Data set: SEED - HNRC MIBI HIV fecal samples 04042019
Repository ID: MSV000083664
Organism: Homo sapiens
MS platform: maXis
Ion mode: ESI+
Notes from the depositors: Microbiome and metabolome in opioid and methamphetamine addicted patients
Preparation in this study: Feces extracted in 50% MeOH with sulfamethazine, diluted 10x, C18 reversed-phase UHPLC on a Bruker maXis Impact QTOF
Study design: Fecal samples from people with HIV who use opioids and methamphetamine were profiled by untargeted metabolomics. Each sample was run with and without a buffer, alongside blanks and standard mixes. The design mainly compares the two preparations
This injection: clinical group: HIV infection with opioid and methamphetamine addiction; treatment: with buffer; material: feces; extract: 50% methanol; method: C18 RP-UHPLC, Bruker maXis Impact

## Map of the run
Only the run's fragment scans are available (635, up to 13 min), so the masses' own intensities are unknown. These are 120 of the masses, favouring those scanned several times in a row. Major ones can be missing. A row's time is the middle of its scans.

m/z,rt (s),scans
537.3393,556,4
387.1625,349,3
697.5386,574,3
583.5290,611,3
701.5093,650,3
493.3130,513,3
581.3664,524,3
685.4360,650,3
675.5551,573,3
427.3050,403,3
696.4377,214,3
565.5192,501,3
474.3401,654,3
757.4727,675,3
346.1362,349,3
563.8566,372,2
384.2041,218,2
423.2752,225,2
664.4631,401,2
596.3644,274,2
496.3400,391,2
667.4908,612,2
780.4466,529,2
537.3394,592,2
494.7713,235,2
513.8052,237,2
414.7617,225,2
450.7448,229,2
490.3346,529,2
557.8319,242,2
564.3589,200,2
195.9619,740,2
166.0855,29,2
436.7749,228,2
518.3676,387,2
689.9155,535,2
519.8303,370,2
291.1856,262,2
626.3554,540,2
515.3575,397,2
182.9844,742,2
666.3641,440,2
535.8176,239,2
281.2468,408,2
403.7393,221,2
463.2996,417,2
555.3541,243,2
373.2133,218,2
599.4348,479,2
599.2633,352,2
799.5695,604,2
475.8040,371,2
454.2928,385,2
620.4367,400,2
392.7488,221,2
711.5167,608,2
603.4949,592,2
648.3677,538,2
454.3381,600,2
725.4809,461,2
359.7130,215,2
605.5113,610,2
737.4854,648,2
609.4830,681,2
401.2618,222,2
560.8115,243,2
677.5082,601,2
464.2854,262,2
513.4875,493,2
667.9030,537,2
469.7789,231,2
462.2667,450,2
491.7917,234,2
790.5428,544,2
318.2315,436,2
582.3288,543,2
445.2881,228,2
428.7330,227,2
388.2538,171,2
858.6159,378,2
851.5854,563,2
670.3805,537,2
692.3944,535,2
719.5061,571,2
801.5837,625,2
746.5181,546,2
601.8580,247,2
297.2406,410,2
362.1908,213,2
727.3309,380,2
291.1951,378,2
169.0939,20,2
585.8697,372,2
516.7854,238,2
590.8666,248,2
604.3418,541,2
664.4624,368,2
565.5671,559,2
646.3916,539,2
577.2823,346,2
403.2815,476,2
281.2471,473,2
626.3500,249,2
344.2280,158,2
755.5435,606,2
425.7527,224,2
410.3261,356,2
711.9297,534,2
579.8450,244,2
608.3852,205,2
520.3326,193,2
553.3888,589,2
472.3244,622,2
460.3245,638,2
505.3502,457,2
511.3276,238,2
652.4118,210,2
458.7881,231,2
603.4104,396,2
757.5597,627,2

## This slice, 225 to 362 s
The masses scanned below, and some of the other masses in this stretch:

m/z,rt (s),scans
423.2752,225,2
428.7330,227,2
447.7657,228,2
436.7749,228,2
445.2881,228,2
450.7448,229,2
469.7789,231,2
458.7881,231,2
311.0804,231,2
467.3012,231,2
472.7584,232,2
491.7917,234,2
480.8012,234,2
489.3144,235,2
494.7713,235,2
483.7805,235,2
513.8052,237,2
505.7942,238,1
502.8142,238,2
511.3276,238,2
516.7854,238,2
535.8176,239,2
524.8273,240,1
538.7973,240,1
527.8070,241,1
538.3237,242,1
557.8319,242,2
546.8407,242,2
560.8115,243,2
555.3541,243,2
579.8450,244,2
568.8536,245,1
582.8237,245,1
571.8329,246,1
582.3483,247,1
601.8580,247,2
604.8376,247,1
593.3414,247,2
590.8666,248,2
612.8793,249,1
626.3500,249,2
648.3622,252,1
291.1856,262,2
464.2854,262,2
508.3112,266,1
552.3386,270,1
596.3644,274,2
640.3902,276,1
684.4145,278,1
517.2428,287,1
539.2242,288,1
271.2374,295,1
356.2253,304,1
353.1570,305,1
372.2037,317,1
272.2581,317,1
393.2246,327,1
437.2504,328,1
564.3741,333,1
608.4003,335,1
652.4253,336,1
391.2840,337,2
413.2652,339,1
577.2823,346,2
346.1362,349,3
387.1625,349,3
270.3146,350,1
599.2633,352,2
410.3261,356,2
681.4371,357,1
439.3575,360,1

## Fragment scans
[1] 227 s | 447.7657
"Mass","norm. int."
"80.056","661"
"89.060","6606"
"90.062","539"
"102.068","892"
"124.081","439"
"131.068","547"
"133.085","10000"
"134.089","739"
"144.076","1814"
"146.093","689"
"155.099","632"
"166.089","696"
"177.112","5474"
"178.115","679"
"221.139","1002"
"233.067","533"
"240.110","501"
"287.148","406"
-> By mass alone: 133.085 C6H13O3+, 89.060 C4H9O2+. Possible markers: 133.085 (polyethylene glycol unit), 89.060 (polyethylene glycol unit). No formula scored well. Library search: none.

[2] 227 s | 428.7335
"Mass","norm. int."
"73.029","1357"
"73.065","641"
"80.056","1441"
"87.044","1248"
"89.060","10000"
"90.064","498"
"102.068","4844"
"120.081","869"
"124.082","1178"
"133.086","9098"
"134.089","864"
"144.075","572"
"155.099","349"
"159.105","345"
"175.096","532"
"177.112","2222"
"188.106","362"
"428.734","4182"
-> By mass alone: 133.086 C6H13O3+, 89.060 C4H9O2+, 87.044 C4H7O2+, 73.065 C4H9O+. Possible markers: 133.086 (polyethylene glycol unit), 89.060 (polyethylene glycol unit). No formula scored well. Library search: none.

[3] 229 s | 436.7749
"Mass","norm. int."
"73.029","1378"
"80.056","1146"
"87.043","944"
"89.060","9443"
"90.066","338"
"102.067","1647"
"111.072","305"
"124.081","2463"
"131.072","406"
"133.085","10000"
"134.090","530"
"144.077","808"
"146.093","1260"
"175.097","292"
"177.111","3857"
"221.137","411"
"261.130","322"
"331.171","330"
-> By mass alone: 133.085 C6H13O3+, 89.060 C4H9O2+, 73.029 C3H5O2+. Possible markers: 133.085 (polyethylene glycol unit), 89.060 (polyethylene glycol unit). No formula scored well. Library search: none.

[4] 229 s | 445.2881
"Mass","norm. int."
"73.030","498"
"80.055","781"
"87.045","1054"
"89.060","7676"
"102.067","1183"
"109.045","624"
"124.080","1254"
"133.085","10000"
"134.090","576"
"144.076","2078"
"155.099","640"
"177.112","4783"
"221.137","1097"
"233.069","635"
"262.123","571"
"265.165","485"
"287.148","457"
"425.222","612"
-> By mass alone: 144.076 C5H10N3O2+, 89.060 C4H9O2+. Possible markers: 89.060 (polyethylene glycol unit). No formula scored well. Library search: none.

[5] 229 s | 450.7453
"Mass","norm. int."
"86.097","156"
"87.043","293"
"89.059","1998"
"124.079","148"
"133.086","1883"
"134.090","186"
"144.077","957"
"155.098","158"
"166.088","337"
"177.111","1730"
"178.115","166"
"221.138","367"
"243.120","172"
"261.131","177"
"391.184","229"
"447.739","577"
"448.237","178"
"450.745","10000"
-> By mass alone: 133.086 C6H13O3+, 89.059 C4H9O2+. Possible markers: 133.086 (polyethylene glycol unit), 89.059 (polyethylene glycol unit). No formula scored well. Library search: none.

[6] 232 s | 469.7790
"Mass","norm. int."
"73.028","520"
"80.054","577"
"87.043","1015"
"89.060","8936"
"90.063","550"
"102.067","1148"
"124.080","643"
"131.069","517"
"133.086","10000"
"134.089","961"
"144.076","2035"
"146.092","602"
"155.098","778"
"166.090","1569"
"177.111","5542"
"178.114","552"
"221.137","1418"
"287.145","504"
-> By mass alone: 133.086 C6H13O3+, 89.060 C4H9O2+, 73.028 C3H5O2+. Possible markers: 133.086 (polyethylene glycol unit), 89.060 (polyethylene glycol unit). No formula scored well. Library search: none.

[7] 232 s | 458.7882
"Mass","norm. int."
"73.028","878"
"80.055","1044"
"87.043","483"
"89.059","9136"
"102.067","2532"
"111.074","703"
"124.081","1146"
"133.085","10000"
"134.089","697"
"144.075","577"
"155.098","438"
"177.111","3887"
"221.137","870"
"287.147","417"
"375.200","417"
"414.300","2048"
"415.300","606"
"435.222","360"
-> By mass alone: 89.059 C4H9O2+, 73.028 C3H5O2+. Possible markers: 89.059 (polyethylene glycol unit). No formula scored well. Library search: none.

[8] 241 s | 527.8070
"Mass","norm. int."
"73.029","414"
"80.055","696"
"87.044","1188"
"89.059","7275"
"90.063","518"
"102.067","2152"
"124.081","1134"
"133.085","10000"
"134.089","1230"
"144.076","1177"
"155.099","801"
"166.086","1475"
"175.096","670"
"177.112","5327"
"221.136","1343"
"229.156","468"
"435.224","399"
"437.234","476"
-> By mass alone: 144.076 C5H10N3O2+, 89.059 C4H9O2+, 87.044 C4H7O2+. Possible markers: 89.059 (polyethylene glycol unit). No formula scored well. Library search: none.

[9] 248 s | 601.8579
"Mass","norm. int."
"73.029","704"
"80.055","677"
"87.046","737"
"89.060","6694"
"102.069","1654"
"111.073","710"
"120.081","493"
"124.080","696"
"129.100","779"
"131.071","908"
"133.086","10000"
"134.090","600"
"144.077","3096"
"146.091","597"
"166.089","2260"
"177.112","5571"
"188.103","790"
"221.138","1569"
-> By mass alone: 146.091 C5H12N3O2+, 133.086 C6H13O3+, 89.060 C4H9O2+. Possible markers: 133.086 (polyethylene glycol unit), 89.060 (polyethylene glycol unit). No formula scored well. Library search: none.

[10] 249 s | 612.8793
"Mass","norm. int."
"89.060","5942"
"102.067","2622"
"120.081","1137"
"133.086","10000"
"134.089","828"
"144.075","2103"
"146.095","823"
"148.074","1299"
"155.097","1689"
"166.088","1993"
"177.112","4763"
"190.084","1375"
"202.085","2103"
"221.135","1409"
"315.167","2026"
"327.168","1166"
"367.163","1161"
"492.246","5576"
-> By mass alone: 133.086 C6H13O3+, 120.081 C8H10N+, 89.060 C4H9O2+. Possible markers: 133.086 (polyethylene glycol unit), 89.060 (polyethylene glycol unit). No formula scored well. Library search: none.

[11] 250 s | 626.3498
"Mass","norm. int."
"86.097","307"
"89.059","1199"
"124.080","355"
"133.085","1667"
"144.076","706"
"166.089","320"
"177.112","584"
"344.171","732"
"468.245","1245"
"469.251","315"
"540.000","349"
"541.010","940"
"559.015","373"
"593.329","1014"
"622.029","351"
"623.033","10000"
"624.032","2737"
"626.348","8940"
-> By mass alone: 144.076 C5H10N3O2+, 89.059 C4H9O2+. No formula scored well. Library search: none.

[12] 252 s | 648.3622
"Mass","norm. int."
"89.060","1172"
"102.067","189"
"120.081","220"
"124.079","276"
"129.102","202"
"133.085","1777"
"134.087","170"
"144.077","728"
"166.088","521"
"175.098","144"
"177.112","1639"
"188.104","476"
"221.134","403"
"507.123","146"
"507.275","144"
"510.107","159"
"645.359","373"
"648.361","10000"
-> By mass alone: 129.102 C6H13N2O+, 120.081 C8H10N+, 89.060 C4H9O2+. Possible markers: 89.060 (polyethylene glycol unit). No formula scored well. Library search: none.

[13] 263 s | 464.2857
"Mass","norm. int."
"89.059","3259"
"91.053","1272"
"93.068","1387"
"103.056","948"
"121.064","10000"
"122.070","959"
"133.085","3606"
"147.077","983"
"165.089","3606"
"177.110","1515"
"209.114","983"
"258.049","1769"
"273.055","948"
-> Tentatively OCCOCCOCCOCCOCCOCCOCCOCCOc1ccccc1 (C22H38O9, [M+NH4]+). Likely class: Phenol ethers. A better scan would help confirm this.
Ranked candidates for C22H38O9 [M+NH4]+: OCCOCCOCCOCCOCCOCCOCCOCCOc1ccccc1 0.60 | other 0.40
Peak formulas, by exact mass: 89.059 C4H9O2+ | 91.053 C7H7+ | 121.064 C8H9O+ | 133.085 C6H13O3+

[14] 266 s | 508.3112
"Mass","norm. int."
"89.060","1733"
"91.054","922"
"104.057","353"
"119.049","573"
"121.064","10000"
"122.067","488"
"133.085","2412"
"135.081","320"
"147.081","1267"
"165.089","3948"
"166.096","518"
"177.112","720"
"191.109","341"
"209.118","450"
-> Likely OCCOCCOCCOCCOCCOCCOCCOCCOCCOc1ccccc1 (C24H42O10, [M+NH4]+). Likely class: Phenol ethers.
Ranked candidates for C24H42O10 [M+NH4]+: OCCOCCOCCOCCOCCOCCOCCOCCOCCOc1ccccc1 0.75 | other 0.25
Peak formulas, by exact mass: 89.060 C4H9O2+ (piece *CCOCCO) | 91.054 C7H7+ | 119.049 C8H7O+ | 121.064 C8H9O+ (piece *CCOc1ccccc1) | 133.085 C6H13O3+ (piece *CCOCCOCCO) | 147.081 C10H11O+ | 177.112 C8H17O4+ (piece *CCOCCOCCOCCO) | 209.118 C12H17O3+ (piece *CCOCCOCCOc1ccccc1)

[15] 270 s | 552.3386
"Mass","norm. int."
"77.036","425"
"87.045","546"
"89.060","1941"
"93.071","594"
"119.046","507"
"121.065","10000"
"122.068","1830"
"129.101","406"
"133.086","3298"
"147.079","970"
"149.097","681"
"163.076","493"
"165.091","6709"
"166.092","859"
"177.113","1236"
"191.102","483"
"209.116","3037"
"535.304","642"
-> Tentatively OCCOCCOCCOCCOCCOCCOCCOCCOCCOCCOc1ccccc1 (C26H46O11, [M+NH4]+). A better scan would help confirm this.
Ranked candidates for C26H46O11 [M+NH4]+: OCCOCCOCCOCCOCCOCCOCCOCCOCCOCCOc1ccccc1 0.66 | other 0.34
Peak formulas, by exact mass: 89.060 C4H9O2+ | 121.065 C8H9O+ | 133.086 C6H13O3+ | 165.091 C10H13O2+ | 209.116 C12H17O3+

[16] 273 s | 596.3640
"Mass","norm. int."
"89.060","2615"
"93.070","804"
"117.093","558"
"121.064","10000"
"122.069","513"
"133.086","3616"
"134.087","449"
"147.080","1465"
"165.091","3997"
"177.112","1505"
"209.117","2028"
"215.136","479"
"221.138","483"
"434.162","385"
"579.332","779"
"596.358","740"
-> Likely OCCOCCOCCOCCOCCOCCOCCOCCOCCOCCOCCOc1ccccc1 (C28H50O12, [M+NH4]+). Likely class: Phenol ethers.
Ranked candidates for C28H50O12 [M+NH4]+: OCCOCCOCCOCCOCCOCCOCCOCCOCCOCCOCCOc1ccccc1 0.75 | other 0.25
Peak formulas, by exact mass: 89.060 C4H9O2+ (piece *CCOCCO) | 93.070 C7H9+ | 121.064 C8H9O+ (piece *CCOc1ccccc1) | 133.086 C6H13O3+ (piece *CCOCCOCCO) | 147.080 C10H11O+ | 165.091 C10H13O2+ (piece *CCOCCOc1ccccc1) | 177.112 C8H17O4+ (piece *CCOCCOCCOCCO) | 209.117 C12H17O3+ (piece *CCOCCOCCOc1ccccc1) | 221.138 C10H21O5+ (piece *CCOCCOCCOCCOCCO) | 596.358 C28H54NO12+ (precursor)

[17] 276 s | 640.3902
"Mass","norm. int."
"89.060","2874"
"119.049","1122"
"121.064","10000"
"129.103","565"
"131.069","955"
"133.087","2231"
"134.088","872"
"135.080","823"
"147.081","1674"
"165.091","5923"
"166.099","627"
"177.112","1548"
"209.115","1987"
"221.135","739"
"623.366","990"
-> Likely OCCOCCOCCOCCOCCOCCOCCOCCOCCOCCOCCOCCOc1ccccc1 (C30H54O13, [M+NH4]+). Likely class: Phenol ethers.
Ranked candidates for C30H54O13 [M+NH4]+: OCCOCCOCCOCCOCCOCCOCCOCCOCCOCCOCCOCCOc1ccccc1 0.73 | other 0.27
Peak formulas, by exact mass: 89.060 C4H9O2+ (piece *CCOCCO) | 119.049 C8H7O+ | 121.064 C8H9O+ (piece *CCOc1ccccc1) | 135.080 C9H11O+ | 147.081 C10H11O+ | 165.091 C10H13O2+ (piece *CCOCCOc1ccccc1) | 177.112 C8H17O4+ (piece *CCOCCOCCOCCO)

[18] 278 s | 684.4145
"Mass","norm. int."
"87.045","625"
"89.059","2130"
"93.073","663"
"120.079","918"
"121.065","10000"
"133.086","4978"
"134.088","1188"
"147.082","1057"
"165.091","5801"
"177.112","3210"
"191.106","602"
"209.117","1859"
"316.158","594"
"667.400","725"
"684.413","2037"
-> Tentatively OCCOCCOCCOCCOCCOCCOCCOCCOCCOCCOCCOCCOCCOc1ccccc1 (C32H58O14, [M+NH4]+). Likely class: Phenol ethers.
Ranked candidates for C32H58O14 [M+NH4]+: OCCOCCOCCOCCOCCOCCOCCOCCOCCOCCOCCOCCOCCOc1ccccc1 0.58 | other 0.42
Peak formulas, by exact mass: 89.059 C4H9O2+ | 121.065 C8H9O+ | 133.086 C6H13O3+ | 165.091 C10H13O2+ | 177.112 C8H17O4+ | 191.106 C12H15O2+ | 209.117 C12H17O3+ | 316.158 C11H26NO9+ | 684.413 C32H62NO14+ (precursor)

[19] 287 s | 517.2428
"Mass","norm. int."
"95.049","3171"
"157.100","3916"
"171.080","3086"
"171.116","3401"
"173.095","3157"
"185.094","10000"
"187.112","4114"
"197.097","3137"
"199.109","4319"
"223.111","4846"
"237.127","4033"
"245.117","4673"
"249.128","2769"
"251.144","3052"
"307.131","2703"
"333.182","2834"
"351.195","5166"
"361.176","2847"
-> Ion C28H37O9+, likely [M+H]+ of C28H36O9; structure open.
Peak formulas, by exact mass: 95.049 C6H7O+ | 157.100 C12H13+ | 171.080 C12H11O+ | 171.116 C13H15+ | 173.095 C12H13O+ | 187.112 C13H15O+ | 223.111 C16H15O+ | 237.127 C17H17O+ | 245.117 C15H17O3+ | 249.128 C18H17O+ | 307.131 C20H19O3+ | 351.195 C23H27O3+

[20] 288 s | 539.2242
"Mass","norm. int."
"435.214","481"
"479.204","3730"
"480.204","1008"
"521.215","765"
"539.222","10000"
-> Comes out with scan 19, and the two masses fit one molecule, C28H36O9, as [M+H]+ there and [M+Na]+ here. That would make the ion C28H36NaO9+.
Peak formulas, by exact mass: 521.215 C28H34NaO8+ | 539.222 C28H36NaO9+ (precursor)

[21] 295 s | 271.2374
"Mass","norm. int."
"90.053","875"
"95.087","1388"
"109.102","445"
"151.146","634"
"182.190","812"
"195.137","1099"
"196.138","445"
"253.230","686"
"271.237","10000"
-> Best ion formula, uncertain: C15H31N2O2+. A better scan would help confirm this.

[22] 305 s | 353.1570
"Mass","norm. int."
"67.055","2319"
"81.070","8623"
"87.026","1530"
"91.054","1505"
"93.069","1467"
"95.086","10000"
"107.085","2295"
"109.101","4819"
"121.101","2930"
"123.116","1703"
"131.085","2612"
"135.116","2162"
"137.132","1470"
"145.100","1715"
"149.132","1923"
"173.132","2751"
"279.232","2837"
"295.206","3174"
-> Best ion formula, uncertain: C16H26NaO7+. This spectrum alone may not be enough to confirm it.
Peak formulas, by exact mass: 67.055 C5H7+ | 81.070 C6H9+ | 91.054 C7H7+ | 93.069 C7H9+ | 95.086 C7H11+ | 107.085 C8H11+ | 109.101 C8H13+ | 121.101 C9H13+ | 123.116 C9H15+ | 131.085 C10H11+ | 135.116 C10H15+ | 137.132 C10H17+ | 145.100 C11H13+ | 149.132 C11H17+ | 173.132 C13H17+

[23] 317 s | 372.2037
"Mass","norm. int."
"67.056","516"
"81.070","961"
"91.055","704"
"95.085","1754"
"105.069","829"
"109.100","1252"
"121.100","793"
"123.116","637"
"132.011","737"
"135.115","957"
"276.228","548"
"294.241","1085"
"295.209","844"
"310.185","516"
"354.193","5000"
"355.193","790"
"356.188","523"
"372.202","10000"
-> Neutral losses: H2O to 354.193. By mass alone: 109.100 C8H13+, 95.085 C7H11+, 81.070 C6H9+. Ranked ion formulas (unconfirmed): C17H31N3O4P+ 0.32. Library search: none.

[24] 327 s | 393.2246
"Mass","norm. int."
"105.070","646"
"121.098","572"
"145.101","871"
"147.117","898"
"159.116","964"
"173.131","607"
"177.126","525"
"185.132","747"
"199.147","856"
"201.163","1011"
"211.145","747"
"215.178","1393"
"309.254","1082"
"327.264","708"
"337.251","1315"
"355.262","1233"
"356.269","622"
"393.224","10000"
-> By mass alone: 173.131 C13H17+, 147.117 C11H15+, 145.101 C11H13+, 105.070 C8H9+. No formula scored well. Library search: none.

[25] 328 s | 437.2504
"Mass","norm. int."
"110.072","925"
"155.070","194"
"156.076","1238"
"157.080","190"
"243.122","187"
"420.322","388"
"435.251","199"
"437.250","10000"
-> Ion C22H38NaO7+, likely [M+Na]+ of C22H38O7; structure open. This ion alone may not settle the call.
Peak formulas, by exact mass: 155.070 C8H11O3+ | 243.122 C12H19O5+ | 437.250 C22H38NaO7+ (precursor)

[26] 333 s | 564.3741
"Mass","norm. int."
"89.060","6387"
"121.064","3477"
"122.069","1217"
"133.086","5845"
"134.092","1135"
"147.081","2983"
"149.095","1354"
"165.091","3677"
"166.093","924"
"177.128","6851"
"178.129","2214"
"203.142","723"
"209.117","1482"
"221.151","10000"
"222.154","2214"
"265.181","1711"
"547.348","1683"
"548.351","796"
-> Ion C28H54NO10+, likely [M+NH4]+ of C28H50O10; structure open. Likely class: Benzene and substituted derivatives.
Ranked candidates for C28H50O10 [M+NH4]+: CC(C)(C)c1ccc(OCCOCCOCCOCCOCCOCCOCCOCCOCCO)cc1 (in silico) 0.19 | other 0.81
Peak formulas, by exact mass: 89.060 C4H9O2+ | 121.064 C8H9O+ | 133.086 C6H13O3+ | 147.081 C10H11O+ | 149.095 C10H13O+ | 165.091 C10H13O2+ | 177.128 C12H17O+ | 203.142 C14H19O+ | 209.117 C12H17O3+ | 265.181 C19H23N+• | 547.348 C28H51O10+

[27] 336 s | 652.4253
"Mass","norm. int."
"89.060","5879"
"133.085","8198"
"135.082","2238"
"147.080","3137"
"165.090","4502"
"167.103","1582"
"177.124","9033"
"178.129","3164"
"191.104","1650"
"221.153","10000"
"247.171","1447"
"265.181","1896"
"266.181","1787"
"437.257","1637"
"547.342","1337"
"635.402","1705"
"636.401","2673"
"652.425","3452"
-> Ion C32H62NO12+, likely [M+NH4]+ of C32H58O12; structure open. A better scan would help confirm this.
Ranked candidates for C32H58O12 [M+NH4]+: CC(C)(C)c1ccc(OCCOCCOCCOCCOCCOCCOCCOCCOCCOCCOCCO)cc1 (in silico) 0.14 | other 0.86
Peak formulas, by exact mass: 89.060 C4H9O2+ | 133.085 C6H13O3+ | 147.080 C10H11O+ | 165.090 C10H13O2+ | 221.153 C14H21O2+ | 265.181 C19H23N+• | 652.425 C32H62NO12+ (precursor)

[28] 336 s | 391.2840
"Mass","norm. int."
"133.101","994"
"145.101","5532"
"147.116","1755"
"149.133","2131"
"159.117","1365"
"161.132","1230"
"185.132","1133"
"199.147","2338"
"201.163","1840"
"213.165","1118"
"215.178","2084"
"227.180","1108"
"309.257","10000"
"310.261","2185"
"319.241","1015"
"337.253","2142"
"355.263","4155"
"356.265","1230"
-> Neutral formula C24H38O4 ([M+H]+); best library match 12-Ketolithocholic acid, SMILES CC(CCC(=O)O)C1CCC2C3CCC4CC(O)CCC4(C)C3CC(=O)C12C. (Steroids and steroid derivatives).
Peak formulas, by exact mass: 133.101 C10H13+ | 145.101 C11H13+ | 147.116 C11H15+ | 149.133 C11H17+ | 159.117 C12H15+ | 161.132 C12H17+ | 185.132 C14H17+ | 199.147 C15H19+ | 201.163 C15H21+ | 215.178 C16H23+ | 227.180 C17H23+ | 309.257 C23H33+ | 319.241 C24H31+ | 337.253 C24H33O+ | 355.263 C24H35O2+

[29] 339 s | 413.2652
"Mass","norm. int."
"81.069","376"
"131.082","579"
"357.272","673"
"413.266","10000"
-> Appears at about the same time as scan 28, and together they fit one molecule, C24H38O4, as [M+H]+ there and [M+Na]+ here. So this ion is probably C24H38NaO4+.
Ranked candidates for C24H38O4 [M+Na]+: Apocholic acid, CC(CCC(=O)O)C1CCC2=C3CCC4CC(O)CCC4(C)C3CC(O)C21C 0.11 | 12alpha-hydroxy-3-oxo-5beta-cholan-24-oate, CC(CCC(=O)O)C1CCC2C3CCC4CC(=O)CCC4(C)C3CC(O)C12C 0.04 | other 0.85
Peak formulas, by exact mass: 81.069 C6H9+ | 413.266 C24H38NaO4+ (precursor)

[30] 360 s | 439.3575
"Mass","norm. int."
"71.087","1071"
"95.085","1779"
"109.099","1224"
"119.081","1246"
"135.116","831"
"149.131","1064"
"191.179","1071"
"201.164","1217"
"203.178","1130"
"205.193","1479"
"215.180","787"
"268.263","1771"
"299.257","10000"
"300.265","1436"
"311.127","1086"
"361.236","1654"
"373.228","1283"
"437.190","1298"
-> By mass alone: 149.131 C11H17+, 135.116 C10H15+, 119.081 C4H11N2O2+, 95.085 C7H11+. No formula scored well. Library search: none.

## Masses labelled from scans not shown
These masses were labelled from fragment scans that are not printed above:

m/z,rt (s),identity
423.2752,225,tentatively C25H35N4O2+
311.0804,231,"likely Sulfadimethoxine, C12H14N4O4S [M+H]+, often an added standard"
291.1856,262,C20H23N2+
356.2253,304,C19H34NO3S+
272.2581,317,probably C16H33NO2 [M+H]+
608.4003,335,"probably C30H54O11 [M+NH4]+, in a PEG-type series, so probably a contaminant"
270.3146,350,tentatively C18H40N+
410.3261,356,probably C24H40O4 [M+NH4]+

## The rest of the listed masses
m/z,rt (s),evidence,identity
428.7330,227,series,"probably an ethoxylated polymer, in a series with steps of C2H4O"
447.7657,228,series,"probably an ethoxylated polymer, in a series with steps of C2H4O"
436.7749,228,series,"probably an ethoxylated polymer, in a series with steps of C2H4O"
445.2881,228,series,"probably an ethoxylated polymer, in a series with steps of C2H4O"
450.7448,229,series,"probably an ethoxylated polymer, in a series with steps of C2H4O"
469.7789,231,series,"probably an ethoxylated polymer, in a series with steps of C2H4O"
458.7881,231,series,"probably an ethoxylated polymer, in a series with steps of C2H4O"
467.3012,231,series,"probably an ethoxylated polymer, in a series with steps of C2H4O"
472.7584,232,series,"probably an ethoxylated polymer, in a series with steps of C2H4O"
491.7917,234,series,"probably an ethoxylated polymer, in a series with steps of C2H4O"
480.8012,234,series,"probably an ethoxylated polymer, in a series with steps of C2H4O"
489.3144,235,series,"probably an ethoxylated polymer, in a series with steps of C2H4O"
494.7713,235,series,"probably an ethoxylated polymer, in a series with steps of C2H4O"
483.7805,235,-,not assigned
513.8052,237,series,"probably an ethoxylated polymer, in a series with steps of C2H4O"
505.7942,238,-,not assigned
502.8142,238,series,"probably an ethoxylated polymer, in a series with steps of C2H4O"
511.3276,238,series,"probably an ethoxylated polymer, in a series with steps of C2H4O"
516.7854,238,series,"probably an ethoxylated polymer, in a series with steps of C2H4O"
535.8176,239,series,"probably an ethoxylated polymer, in a series with steps of C2H4O"
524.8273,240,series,"probably an ethoxylated polymer, in a series with steps of C2H4O"
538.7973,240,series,"probably an ethoxylated polymer, in a series with steps of C2H4O"
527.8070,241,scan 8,not assigned
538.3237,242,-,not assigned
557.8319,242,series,"probably an ethoxylated polymer, in a series with steps of C2H4O"
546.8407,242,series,"probably an ethoxylated polymer, in a series with steps of C2H4O"
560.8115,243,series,"probably an ethoxylated polymer, in a series with steps of C2H4O"
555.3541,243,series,"probably an ethoxylated polymer, in a series with steps of C2H4O"
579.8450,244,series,"probably an ethoxylated polymer, in a series with steps of C2H4O"
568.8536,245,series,"probably an ethoxylated polymer, in a series with steps of C2H4O"
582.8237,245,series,"probably an ethoxylated polymer, in a series with steps of C2H4O"
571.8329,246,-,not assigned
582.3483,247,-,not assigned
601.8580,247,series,"probably an ethoxylated polymer, in a series with steps of C2H4O"
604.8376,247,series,"probably an ethoxylated polymer, in a series with steps of C2H4O"
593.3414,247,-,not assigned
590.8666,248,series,"probably an ethoxylated polymer, in a series with steps of C2H4O"
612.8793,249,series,"probably an ethoxylated polymer, in a series with steps of C2H4O"
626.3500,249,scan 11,not assigned
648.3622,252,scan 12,not assigned
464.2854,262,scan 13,"tentatively OCCOCCOCCOCCOCCOCCOCCOCCOc1ccccc1, C22H38O9 [M+NH4]+, usually a lab contaminant"
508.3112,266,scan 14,"likely OCCOCCOCCOCCOCCOCCOCCOCCOCCOc1ccccc1, C24H42O10 [M+NH4]+, usually a lab contaminant"
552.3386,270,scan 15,"tentatively OCCOCCOCCOCCOCCOCCOCCOCCOCCOCCOc1ccccc1, C26H46O11 [M+NH4]+, usually a lab contaminant"
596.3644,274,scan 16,"likely OCCOCCOCCOCCOCCOCCOCCOCCOCCOCCOCCOc1ccccc1, C28H50O12 [M+NH4]+, usually a lab contaminant"
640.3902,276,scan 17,"likely OCCOCCOCCOCCOCCOCCOCCOCCOCCOCCOCCOCCOc1ccccc1, C30H54O13 [M+NH4]+, usually a lab contaminant"
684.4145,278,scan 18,"tentatively OCCOCCOCCOCCOCCOCCOCCOCCOCCOCCOCCOCCOCCOc1ccccc1, C32H58O14 [M+NH4]+, usually a lab contaminant"
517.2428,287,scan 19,probably C28H36O9 [M+H]+
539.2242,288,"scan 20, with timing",probably [M+Na]+ of the molecule that gives 517.2428 (C28H36O9)
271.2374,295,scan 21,tentatively C15H31N2O2+
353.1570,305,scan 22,tentatively C16H26NaO7+
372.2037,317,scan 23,not assigned
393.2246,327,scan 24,not assigned
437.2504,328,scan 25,probably C22H38O7 [M+Na]+
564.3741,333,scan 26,"probably C28H50O10 [M+NH4]+, in a PEG-type series, so probably a contaminant"
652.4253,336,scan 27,"probably C32H58O12 [M+NH4]+, in a PEG-type series, so probably a contaminant"
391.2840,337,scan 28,"putatively 12-Ketolithocholic acid, C24H38O4 [M+H]+"
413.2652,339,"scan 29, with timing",probably [M+Na]+ of the molecule that gives 391.2840 (putatively 12-Ketolithocholic acid)
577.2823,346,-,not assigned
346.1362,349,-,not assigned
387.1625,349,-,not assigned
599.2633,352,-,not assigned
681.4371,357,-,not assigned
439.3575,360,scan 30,not assigned

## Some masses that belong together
- At 287 s, 2 masses probably come from one molecule, C28H36O9: 517.2428 [M+H]+ and 539.2242 [M+Na]+.
- At 337 s, 2 masses probably come from one molecule, putatively 12-Ketolithocholic acid (C24H38O4): 391.2840 [M+H]+ and 413.2652 [M+Na]+.